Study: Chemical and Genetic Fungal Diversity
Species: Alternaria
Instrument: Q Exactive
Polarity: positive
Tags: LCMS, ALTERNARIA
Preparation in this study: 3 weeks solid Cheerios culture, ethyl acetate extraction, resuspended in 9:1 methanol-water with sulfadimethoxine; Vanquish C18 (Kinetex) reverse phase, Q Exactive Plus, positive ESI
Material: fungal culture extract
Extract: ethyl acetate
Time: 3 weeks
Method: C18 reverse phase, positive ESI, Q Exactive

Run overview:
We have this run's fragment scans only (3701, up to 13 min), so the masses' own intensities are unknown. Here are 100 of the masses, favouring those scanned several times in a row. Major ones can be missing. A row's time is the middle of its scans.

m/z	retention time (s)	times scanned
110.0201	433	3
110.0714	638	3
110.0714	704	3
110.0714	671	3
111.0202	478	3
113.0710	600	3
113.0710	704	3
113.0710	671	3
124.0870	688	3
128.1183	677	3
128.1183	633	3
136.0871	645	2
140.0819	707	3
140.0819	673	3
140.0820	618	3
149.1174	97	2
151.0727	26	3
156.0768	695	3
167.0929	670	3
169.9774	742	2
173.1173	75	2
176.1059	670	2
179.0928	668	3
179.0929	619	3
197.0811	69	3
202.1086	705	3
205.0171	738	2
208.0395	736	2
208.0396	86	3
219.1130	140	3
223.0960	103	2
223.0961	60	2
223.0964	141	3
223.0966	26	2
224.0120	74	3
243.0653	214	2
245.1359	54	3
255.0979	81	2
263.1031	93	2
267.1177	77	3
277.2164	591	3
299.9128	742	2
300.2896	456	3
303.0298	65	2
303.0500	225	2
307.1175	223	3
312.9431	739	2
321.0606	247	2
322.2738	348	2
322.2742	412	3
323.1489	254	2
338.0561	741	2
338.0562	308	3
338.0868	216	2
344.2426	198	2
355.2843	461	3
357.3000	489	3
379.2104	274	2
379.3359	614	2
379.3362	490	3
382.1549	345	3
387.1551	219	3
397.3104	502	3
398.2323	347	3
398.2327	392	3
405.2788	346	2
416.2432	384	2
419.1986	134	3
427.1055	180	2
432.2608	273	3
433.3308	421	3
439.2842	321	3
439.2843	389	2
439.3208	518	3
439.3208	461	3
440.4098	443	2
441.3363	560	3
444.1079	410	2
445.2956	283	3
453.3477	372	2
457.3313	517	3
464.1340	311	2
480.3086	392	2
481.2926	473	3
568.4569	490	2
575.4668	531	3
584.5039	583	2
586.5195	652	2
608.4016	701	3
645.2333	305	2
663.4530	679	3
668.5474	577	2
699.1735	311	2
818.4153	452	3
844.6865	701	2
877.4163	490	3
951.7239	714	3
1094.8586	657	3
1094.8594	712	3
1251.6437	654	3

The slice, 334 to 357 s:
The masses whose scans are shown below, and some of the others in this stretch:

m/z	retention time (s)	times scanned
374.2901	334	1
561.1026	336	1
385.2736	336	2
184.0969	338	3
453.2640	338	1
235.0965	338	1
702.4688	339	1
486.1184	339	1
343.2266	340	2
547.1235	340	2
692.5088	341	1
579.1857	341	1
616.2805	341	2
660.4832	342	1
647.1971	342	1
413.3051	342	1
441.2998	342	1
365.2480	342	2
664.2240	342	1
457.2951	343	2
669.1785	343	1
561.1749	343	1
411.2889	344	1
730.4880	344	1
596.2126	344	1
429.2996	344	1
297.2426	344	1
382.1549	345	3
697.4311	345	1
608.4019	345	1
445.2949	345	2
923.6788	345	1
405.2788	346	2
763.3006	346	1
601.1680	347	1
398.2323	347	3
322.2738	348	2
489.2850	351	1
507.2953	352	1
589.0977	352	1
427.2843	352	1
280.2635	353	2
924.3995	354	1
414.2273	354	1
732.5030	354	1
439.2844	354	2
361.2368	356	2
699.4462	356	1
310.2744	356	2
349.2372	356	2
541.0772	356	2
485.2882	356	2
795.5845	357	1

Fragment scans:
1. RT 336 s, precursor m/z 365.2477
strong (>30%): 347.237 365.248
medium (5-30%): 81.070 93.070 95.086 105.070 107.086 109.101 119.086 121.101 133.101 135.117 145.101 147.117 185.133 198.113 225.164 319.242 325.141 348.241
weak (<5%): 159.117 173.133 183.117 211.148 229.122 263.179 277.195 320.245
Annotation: Ion formula probably C25H33O2+.
Annotated peaks: 365.248: C25H33O2+ precursor | 347.237: C25H31O+ (loss of H2O) | 319.242: C24H31+ (loss of CH2O2) | 277.195: C21H25+ (loss of C4H8O2) | 263.179: C20H23+ | 229.122: C15H17O2+ | 225.164: C17H21+ | 211.148: C16H19+ | 185.133: C14H17+ | 183.117: C14H15+ | 173.133: C13H17+ | 159.117: C12H15+ | 147.117: C11H15+ | 145.101: C11H13+ | 135.117: C10H15+ | 133.101: C10H13+ | 119.086: C9H11+ | 109.101: C8H13+ | 107.086: C8H11+ | 105.070: C8H9+ | 95.086: C7H11+ | 93.070: C7H9+ | 81.070: C6H9+

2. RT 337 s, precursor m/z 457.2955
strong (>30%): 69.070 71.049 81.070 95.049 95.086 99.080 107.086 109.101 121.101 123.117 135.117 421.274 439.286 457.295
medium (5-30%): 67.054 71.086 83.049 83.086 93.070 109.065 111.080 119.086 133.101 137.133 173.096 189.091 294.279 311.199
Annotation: Ion formula probably C28H41O5+.
Annotated peaks: 457.295: C28H41O5+ precursor | 439.286: C28H39O4+ (loss of H2O) | 421.274: C28H37O3+ (loss of 2 H2O) | 189.091: C12H13O2+ | 173.096: C12H13O+ | 137.133: C10H17+ | 135.117: C10H15+ | 133.101: C10H13+ | 123.117: C9H15+ | 119.086: C9H11+ | 111.080: C7H11O+ | 109.101: C8H13+ | 109.065: C7H9O+ | 107.086: C8H11+ | 99.080: C6H11O+ | 95.086: C7H11+ | 95.049: C6H7O+ | 93.070: C7H9+ | 83.086: C6H11+ | 83.049: C5H7O+ | 81.070: C6H9+ | 71.086: C5H11+ | 71.049: C4H7O+ | 69.070: C5H9+ | 67.054: C5H7+

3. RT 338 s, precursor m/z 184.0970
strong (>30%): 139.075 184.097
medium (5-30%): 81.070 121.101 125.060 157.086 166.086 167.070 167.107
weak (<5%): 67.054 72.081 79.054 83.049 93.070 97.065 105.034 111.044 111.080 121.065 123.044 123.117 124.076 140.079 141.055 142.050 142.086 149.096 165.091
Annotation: Ion C9H14NO3+, likely [M+H]+ of C9H13NO3; structure open.
Annotated peaks: 184.097: C9H14NO3+ precursor | 167.070: C9H11O3+ (loss of NH3) | 166.086: C9H12NO2+ (loss of H2O) | 157.086: C8H13O3+ (loss of HCN) | 142.086: C7H12NO2+ (loss of C2H2O) | 142.050: C6H8NO3+ (loss of C3H6) | 141.055: C7H9O3+ (loss of C2H5N) | 139.075: C8H11O2+ (loss of CH3NO) | 125.060: C7H9O2+ (loss of C2H5NO) | 124.076: C7H10NO+ (loss of C2H4O2) | 123.044: C7H7O2+ (loss of C2H7NO) | 121.065: C8H9O+ (loss of CH5NO2) | 111.080: C7H11O+ (loss of C2H3NO2) | 111.044: C6H7O2+ (loss of C3H7NO) | 105.034: C7H5O+ | 97.065: C6H9O+ (loss of C3H5NO2) | 93.070: C7H9+ (loss of C2H5NO3) | 83.049: C5H7O+ | 81.070: C6H9+ | 79.054: C6H7+ | 72.081: C4H10N+ | 67.054: C5H7+
Ranked candidates for C9H13NO3 [M+H]+: 3-Aipta, CC(=O)C1=C(O)C(C(C)C)NC1=O 20% | something else 80%

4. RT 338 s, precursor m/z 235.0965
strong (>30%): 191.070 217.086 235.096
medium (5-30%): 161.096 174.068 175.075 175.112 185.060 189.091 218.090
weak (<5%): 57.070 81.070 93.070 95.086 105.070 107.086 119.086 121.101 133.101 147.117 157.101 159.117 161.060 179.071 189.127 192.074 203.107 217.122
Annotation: Ion C13H15O4+, likely [M+H]+ of C13H14O4; structure open.
Annotated peaks: 235.096: C13H15O4+ precursor | 217.086: C13H13O3+ (loss of H2O) | 191.070: C11H11O3+ (loss of C2H4O) | 189.091: C12H13O2+ (loss of CH2O2) | 185.060: C12H9O2+ | 179.071: C10H11O3+ (loss of C3H4O) | 175.075: C11H11O2+ (loss of C2H4O2) | 161.096: C11H13O+ (loss of C2H2O3) | 161.060: C10H9O2+ (loss of C3H6O2) | 157.101: C12H13+ (loss of CH2O4) | 147.117: C11H15+ (loss of C2O4) | 133.101: C10H13+ | 119.086: C9H11+ | 107.086: C8H11+ | 105.070: C8H9+ | 95.086: C7H11+ | 93.070: C7H9+ | 81.070: C6H9+ | 57.070: C4H9+

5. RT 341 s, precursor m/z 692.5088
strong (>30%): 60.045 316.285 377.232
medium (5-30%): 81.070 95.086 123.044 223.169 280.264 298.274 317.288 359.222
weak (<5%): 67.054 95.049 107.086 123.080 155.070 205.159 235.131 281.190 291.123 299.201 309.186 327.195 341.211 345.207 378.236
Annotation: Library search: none. Tentative formulas, best first: C40H70NO8+ 0.64. Top candidate: [M+H]+ of C40H69NO8. If C40H70NO8+: fragment formulas: 377.232 C22H33O5+, 359.222 C22H31O4+, 327.195 C21H27O3+, 316.285 C18H38NO3+, 309.186 C21H25O2+, 298.274 C18H36NO2+, 291.123 C16H19O5+, 280.264 C18H34NO+, 223.169 C14H23O2+, 123.044 C7H7O2+, 95.086 C7H11+, 81.070 C6H9+, 60.045 C2H6NO+.

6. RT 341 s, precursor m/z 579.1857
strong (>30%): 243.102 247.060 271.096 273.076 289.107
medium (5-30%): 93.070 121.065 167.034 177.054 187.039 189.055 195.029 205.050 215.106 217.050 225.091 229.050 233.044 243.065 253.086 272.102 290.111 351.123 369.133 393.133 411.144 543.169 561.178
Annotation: Ion C31H31O11+, likely [M+H]+ of C31H30O11; structure open.
Annotated peaks: 561.178: C31H29O10+ (loss of H2O) | 411.144: C23H23O7+ | 393.133: C23H21O6+ | 369.133: C21H21O6+ | 351.123: C21H19O5+ | 289.107: C16H17O5+ | 273.076: C15H13O5+ | 271.096: C16H15O4+ | 253.086: C16H13O3+ | 247.060: C13H11O5+ | 243.102: C15H15O3+ | 243.065: C14H11O4+ | 233.044: C12H9O5+ | 229.050: C13H9O4+ | 225.091: C15H13O2+ | 217.050: C12H9O4+ | 215.106: C14H15O2+ | 205.050: C11H9O4+ | 195.029: C9H7O5+ | 189.055: C11H9O3+ | 187.039: C11H7O3+ | 177.054: C10H9O3+ | 167.034: C8H7O4+ | 121.065: C8H9O+ | 93.070: C7H9+

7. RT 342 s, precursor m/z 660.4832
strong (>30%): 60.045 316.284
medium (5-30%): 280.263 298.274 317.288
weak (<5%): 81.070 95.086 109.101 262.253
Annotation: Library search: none. Tentative formulas, best first: C39H66NO7+ 0.83. If C39H66NO7+: fragment formulas: 316.284 C18H38NO3+, 298.274 C18H36NO2+, 280.263 C18H34NO+, 60.045 C2H6NO+.

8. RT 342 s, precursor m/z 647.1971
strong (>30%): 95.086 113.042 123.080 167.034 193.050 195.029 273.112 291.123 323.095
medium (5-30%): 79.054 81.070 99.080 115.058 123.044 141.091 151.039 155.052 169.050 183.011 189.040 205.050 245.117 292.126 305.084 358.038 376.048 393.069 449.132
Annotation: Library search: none. No confident formula. Small ions: 169.050 C8H9O4+, 141.091 C8H13O2+, 123.080 C8H11O+, 123.044 C7H7O2+, 99.080 C6H11O+, 95.086 C7H11+, 81.070 C6H9+, 79.054 C6H7+.

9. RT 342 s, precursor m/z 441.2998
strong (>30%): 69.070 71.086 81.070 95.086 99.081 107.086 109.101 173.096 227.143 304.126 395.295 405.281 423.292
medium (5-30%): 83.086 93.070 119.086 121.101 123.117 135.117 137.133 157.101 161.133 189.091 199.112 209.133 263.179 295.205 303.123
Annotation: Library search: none. No confident formula. Neutral losses: CH2O2 to 395.295. Small ions: 161.133 C12H17+, 157.101 C12H13+, 137.133 C10H17+, 135.117 C10H15+, 123.117 C9H15+, 119.086 C9H11+, 109.101 C8H13+, 107.086 C8H11+, 99.081 C6H11O+, 95.086 C7H11+, 93.070 C7H9+, 83.086 C6H11+, 81.070 C6H9+, 71.086 C5H11+, 69.070 C5H9+.

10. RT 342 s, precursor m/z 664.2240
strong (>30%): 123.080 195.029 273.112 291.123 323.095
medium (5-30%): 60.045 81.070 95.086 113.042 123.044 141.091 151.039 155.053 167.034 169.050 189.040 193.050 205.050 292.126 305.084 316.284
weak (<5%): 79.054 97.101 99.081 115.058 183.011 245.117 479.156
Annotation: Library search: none. No confident formula. Small ions: 169.050 C8H9O4+, 141.091 C8H13O2+, 123.080 C8H11O+, 123.044 C7H7O2+, 95.086 C7H11+, 81.070 C6H9+, 60.045 C2H6NO+.

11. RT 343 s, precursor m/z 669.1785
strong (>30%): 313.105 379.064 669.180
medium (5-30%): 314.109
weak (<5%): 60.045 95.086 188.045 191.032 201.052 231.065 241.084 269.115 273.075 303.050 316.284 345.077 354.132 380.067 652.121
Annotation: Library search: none. Tentative formulas, best first: C31H34NaO15+ 0.53. Top candidate: [M+Na]+ of C31H34O15. If C31H34NaO15+: fragment formulas: 379.064 C15H16NaO10+, 313.105 C16H18NaO5+, 269.115 C15H18NaO3+.

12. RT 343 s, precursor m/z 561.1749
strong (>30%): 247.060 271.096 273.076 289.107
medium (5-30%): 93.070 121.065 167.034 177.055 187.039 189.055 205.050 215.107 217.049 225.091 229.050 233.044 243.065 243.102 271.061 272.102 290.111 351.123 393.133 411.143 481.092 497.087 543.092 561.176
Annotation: Elutes with scan 6, and together they fit one molecule, C31H30O11, as [M+H]+ there and [M+H-H2O]+ here. So this ion is probably C31H29O10+.
Annotated peaks: 561.176: C31H29O10+ precursor | 481.092: C28H17O8+ | 411.143: C23H23O7+ | 393.133: C23H21O6+ | 351.123: C21H19O5+ | 289.107: C16H17O5+ | 273.076: C15H13O5+ | 271.096: C16H15O4+ | 271.061: C15H11O5+ | 247.060: C13H11O5+ | 243.102: C15H15O3+ | 243.065: C14H11O4+ | 233.044: C12H9O5+ | 229.050: C13H9O4+ | 225.091: C15H13O2+ | 217.049: C12H9O4+ | 215.107: C14H15O2+ | 205.050: C11H9O4+ | 189.055: C11H9O3+ | 187.039: C11H7O3+ | 177.055: C10H9O3+ | 167.034: C8H7O4+ | 121.065: C8H9O+ | 93.070: C7H9+

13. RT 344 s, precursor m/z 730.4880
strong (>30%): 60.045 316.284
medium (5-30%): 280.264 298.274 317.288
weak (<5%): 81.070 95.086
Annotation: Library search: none. Tentative formulas, best first: C42H68NO9+ 0.49. Small ions: 60.045 C2H6NO+.

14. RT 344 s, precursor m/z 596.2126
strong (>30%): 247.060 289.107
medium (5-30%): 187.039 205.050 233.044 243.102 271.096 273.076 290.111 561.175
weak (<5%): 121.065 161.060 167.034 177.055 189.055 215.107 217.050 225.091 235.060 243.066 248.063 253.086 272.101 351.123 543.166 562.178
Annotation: Comes out with scan 6, and the two masses fit one molecule, C31H30O11, as [M+H]+ there and [M+NH4]+ here. So this ion is probably C31H34NO11+.
Annotated peaks: 561.175: C31H29O10+ (loss of H2O + NH3) | 289.107: C16H17O5+ | 273.076: C15H13O5+ | 271.096: C16H15O4+ | 247.060: C13H11O5+ | 243.102: C15H15O3+ | 233.044: C12H9O5+ | 217.050: C12H9O4+ | 205.050: C11H9O4+ | 189.055: C11H9O3+ | 187.039: C11H7O3+

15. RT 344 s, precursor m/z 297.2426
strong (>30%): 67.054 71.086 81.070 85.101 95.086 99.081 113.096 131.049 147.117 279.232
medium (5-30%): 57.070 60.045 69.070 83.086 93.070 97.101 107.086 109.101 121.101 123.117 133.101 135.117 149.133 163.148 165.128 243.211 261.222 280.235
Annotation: Ion formula C18H33O3+; adduct and structure open.
Annotated peaks: 279.232: C18H31O2+ (loss of H2O) | 261.222: C18H29O+ (loss of 2 H2O) | 243.211: C18H27+ (loss of 3 H2O) | 165.128: C11H17O+ | 163.148: C12H19+ | 149.133: C11H17+ | 147.117: C11H15+ | 135.117: C10H15+ | 133.101: C10H13+ | 123.117: C9H15+ | 113.096: C7H13O+ | 109.101: C8H13+ | 107.086: C8H11+ | 99.081: C6H11O+ | 97.101: C7H13+ | 95.086: C7H11+ | 93.070: C7H9+ | 85.101: C6H13+ | 83.086: C6H11+ | 81.070: C6H9+ | 71.086: C5H11+ | 69.070: C5H9+ | 67.054: C5H7+ | 57.070: C4H9+

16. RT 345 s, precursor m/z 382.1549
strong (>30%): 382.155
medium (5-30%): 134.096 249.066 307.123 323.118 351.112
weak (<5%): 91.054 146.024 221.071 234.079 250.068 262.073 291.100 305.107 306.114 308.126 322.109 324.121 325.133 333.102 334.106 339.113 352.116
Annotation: Formula C24H19N3O2, ion [M+H]+. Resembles Benzomalvin-A (CN1C(=O)c2ccccc2-n2c(nc3ccccc3c2=O)C1Cc1ccccc1) but not peak for peak; possibly an isomer. (Organoheterocyclic compounds / Pyrimidodiazepines).
Annotated peaks: 382.155: C24H20N3O2+ precursor | 351.112: C23H15N2O2+ (loss of CH5N) | 333.102: C23H13N2O+ | 323.118: C22H15N2O+ (loss of C2H5NO) | 307.123: C22H15N2+ (loss of C2H5NO2) | 305.107: C22H13N2+ (loss of C2H7NO2) | 291.100: C17H13N3O2+• | 249.066: C15H9N2O2+ | 234.079: C15H10N2O+• | 221.071: C14H9N2O+ | 134.096: C9H12N+

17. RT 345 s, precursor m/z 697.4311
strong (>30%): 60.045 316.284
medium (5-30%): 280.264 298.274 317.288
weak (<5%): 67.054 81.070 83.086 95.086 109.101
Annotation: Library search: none. No confident formula. Small ions: 60.045 C2H6NO+.

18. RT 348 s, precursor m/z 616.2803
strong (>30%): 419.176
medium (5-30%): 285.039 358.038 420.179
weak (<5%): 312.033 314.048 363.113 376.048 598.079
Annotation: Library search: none. No confident formula.

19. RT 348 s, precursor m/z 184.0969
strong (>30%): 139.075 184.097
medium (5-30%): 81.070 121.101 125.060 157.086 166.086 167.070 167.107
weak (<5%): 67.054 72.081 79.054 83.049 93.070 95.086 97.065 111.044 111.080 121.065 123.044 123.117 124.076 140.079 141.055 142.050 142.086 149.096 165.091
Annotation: Ion C9H14NO3+, likely [M+H]+ of C9H13NO3; structure open.
Annotated peaks: 184.097: C9H14NO3+ precursor | 167.070: C9H11O3+ (loss of NH3) | 166.086: C9H12NO2+ (loss of H2O) | 157.086: C8H13O3+ (loss of HCN) | 142.086: C7H12NO2+ (loss of C2H2O) | 142.050: C6H8NO3+ (loss of C3H6) | 141.055: C7H9O3+ (loss of C2H5N) | 139.075: C8H11O2+ (loss of CH3NO) | 125.060: C7H9O2+ (loss of C2H5NO) | 124.076: C7H10NO+ (loss of C2H4O2) | 121.065: C8H9O+ (loss of CH5NO2) | 111.080: C7H11O+ (loss of C2H3NO2) | 111.044: C6H7O2+ (loss of C3H7NO) | 97.065: C6H9O+ (loss of C3H5NO2) | 95.086: C7H11+ (loss of C2H3NO3) | 93.070: C7H9+ (loss of C2H5NO3) | 83.049: C5H7O+ | 81.070: C6H9+ | 79.054: C6H7+ | 72.081: C4H10N+ | 67.054: C5H7+
Ranked candidates for C9H13NO3 [M+H]+: 3-Aipta, CC(=O)C1=C(O)C(C(C)C)NC1=O 20% | something else 80%

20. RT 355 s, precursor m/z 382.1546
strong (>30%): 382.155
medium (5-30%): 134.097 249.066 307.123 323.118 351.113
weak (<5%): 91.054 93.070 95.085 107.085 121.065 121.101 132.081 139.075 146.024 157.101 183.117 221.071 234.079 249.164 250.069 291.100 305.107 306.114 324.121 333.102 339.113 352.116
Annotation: [M+H]+ of C24H19N3O2, probably Benzomalvin-A, CN1C(=O)c2ccccc2-n2c(nc3ccccc3c2=O)C1Cc1ccccc1. Class: Pyrimidodiazepines.
Annotated peaks: 382.155: C24H20N3O2+ precursor | 351.113: C23H15N2O2+ (loss of CH5N) | 339.113: C22H15N2O2+ (loss of C2H5N) | 333.102: C23H13N2O+ | 323.118: C22H15N2O+ (loss of C2H5NO) | 307.123: C22H15N2+ (loss of C2H5NO2) | 305.107: C22H13N2+ (loss of C2H7NO2) | 291.100: C17H13N3O2+• | 249.066: C15H9N2O2+ | 234.079: C15H10N2O+• | 221.071: C14H9N2O+ | 183.117: C14H15+ | 157.101: C12H13+ | 139.075: C8H11O2+ | 134.097: C9H12N+ | 132.081: C9H10N+ | 121.065: C8H9O+ | 95.085: C7H11+ | 93.070: C7H9+ (piece *Cc1ccccc1) | 91.054: C7H7+ benzyl/tropylium
Ranked candidates for C24H19N3O2 [M+H]+: Benzomalvin-A, CN1C(=O)c2ccccc2-n2c(nc3ccccc3c2=O)C1Cc1ccccc1 86% | something else 14%

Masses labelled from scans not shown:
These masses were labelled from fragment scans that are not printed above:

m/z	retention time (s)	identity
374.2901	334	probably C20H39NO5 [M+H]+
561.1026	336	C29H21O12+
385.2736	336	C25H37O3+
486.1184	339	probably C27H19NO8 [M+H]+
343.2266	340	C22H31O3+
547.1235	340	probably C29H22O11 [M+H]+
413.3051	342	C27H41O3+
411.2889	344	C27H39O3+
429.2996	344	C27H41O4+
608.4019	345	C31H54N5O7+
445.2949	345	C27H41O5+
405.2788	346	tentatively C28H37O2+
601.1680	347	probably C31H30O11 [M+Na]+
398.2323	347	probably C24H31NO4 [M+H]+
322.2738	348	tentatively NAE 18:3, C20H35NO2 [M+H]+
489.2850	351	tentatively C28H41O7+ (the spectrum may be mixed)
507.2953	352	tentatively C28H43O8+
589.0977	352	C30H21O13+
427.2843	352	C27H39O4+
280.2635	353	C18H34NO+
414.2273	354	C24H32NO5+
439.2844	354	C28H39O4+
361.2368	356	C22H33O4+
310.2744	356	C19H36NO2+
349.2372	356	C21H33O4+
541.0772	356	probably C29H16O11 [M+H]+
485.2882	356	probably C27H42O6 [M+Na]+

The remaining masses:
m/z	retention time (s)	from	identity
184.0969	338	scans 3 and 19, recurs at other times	probably C9H13NO3 [M+H]+ (perhaps background, or a peak's tail)
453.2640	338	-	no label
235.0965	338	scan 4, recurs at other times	probably C13H14O4 [M+H]+ (perhaps background, or a peak's tail)
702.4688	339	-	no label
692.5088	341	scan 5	no label
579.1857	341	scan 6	probably C31H30O11 [M+H]+
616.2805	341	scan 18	no label
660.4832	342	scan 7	no label
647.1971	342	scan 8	no label
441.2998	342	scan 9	no label
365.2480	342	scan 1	tentatively C25H33O2+
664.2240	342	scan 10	no label
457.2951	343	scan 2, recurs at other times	tentatively C28H41O5+ (perhaps background, or a peak's tail)
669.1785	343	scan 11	no label
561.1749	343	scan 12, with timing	probably [M+H-H2O]+ of the molecule that gives 579.1857 (C31H30O11)
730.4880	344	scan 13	no label
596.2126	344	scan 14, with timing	probably [M+NH4]+ of the molecule that gives 579.1857 (C31H30O11)
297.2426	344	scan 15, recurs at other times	C18H33O3+ (perhaps background, or a peak's tail)
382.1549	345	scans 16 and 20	likely Benzomalvin-A, C24H19N3O2 [M+H]+
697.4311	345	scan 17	no label
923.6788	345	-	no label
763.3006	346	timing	probably [2M+H]+ of the molecule that gives 382.1549 (likely Benzomalvin-A)
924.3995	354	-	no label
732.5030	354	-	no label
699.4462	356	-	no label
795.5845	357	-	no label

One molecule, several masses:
- At 341 s, 3 masses probably come from one molecule, C31H30O11: 579.1857 [M+H]+, 596.2126 [M+NH4]+ and 561.1749 [M+H-H2O]+.
- At 345 s, 2 masses probably come from one molecule, likely Benzomalvin-A (C24H19N3O2): 382.1549 [M+H]+ and 763.3006 [2M+H]+.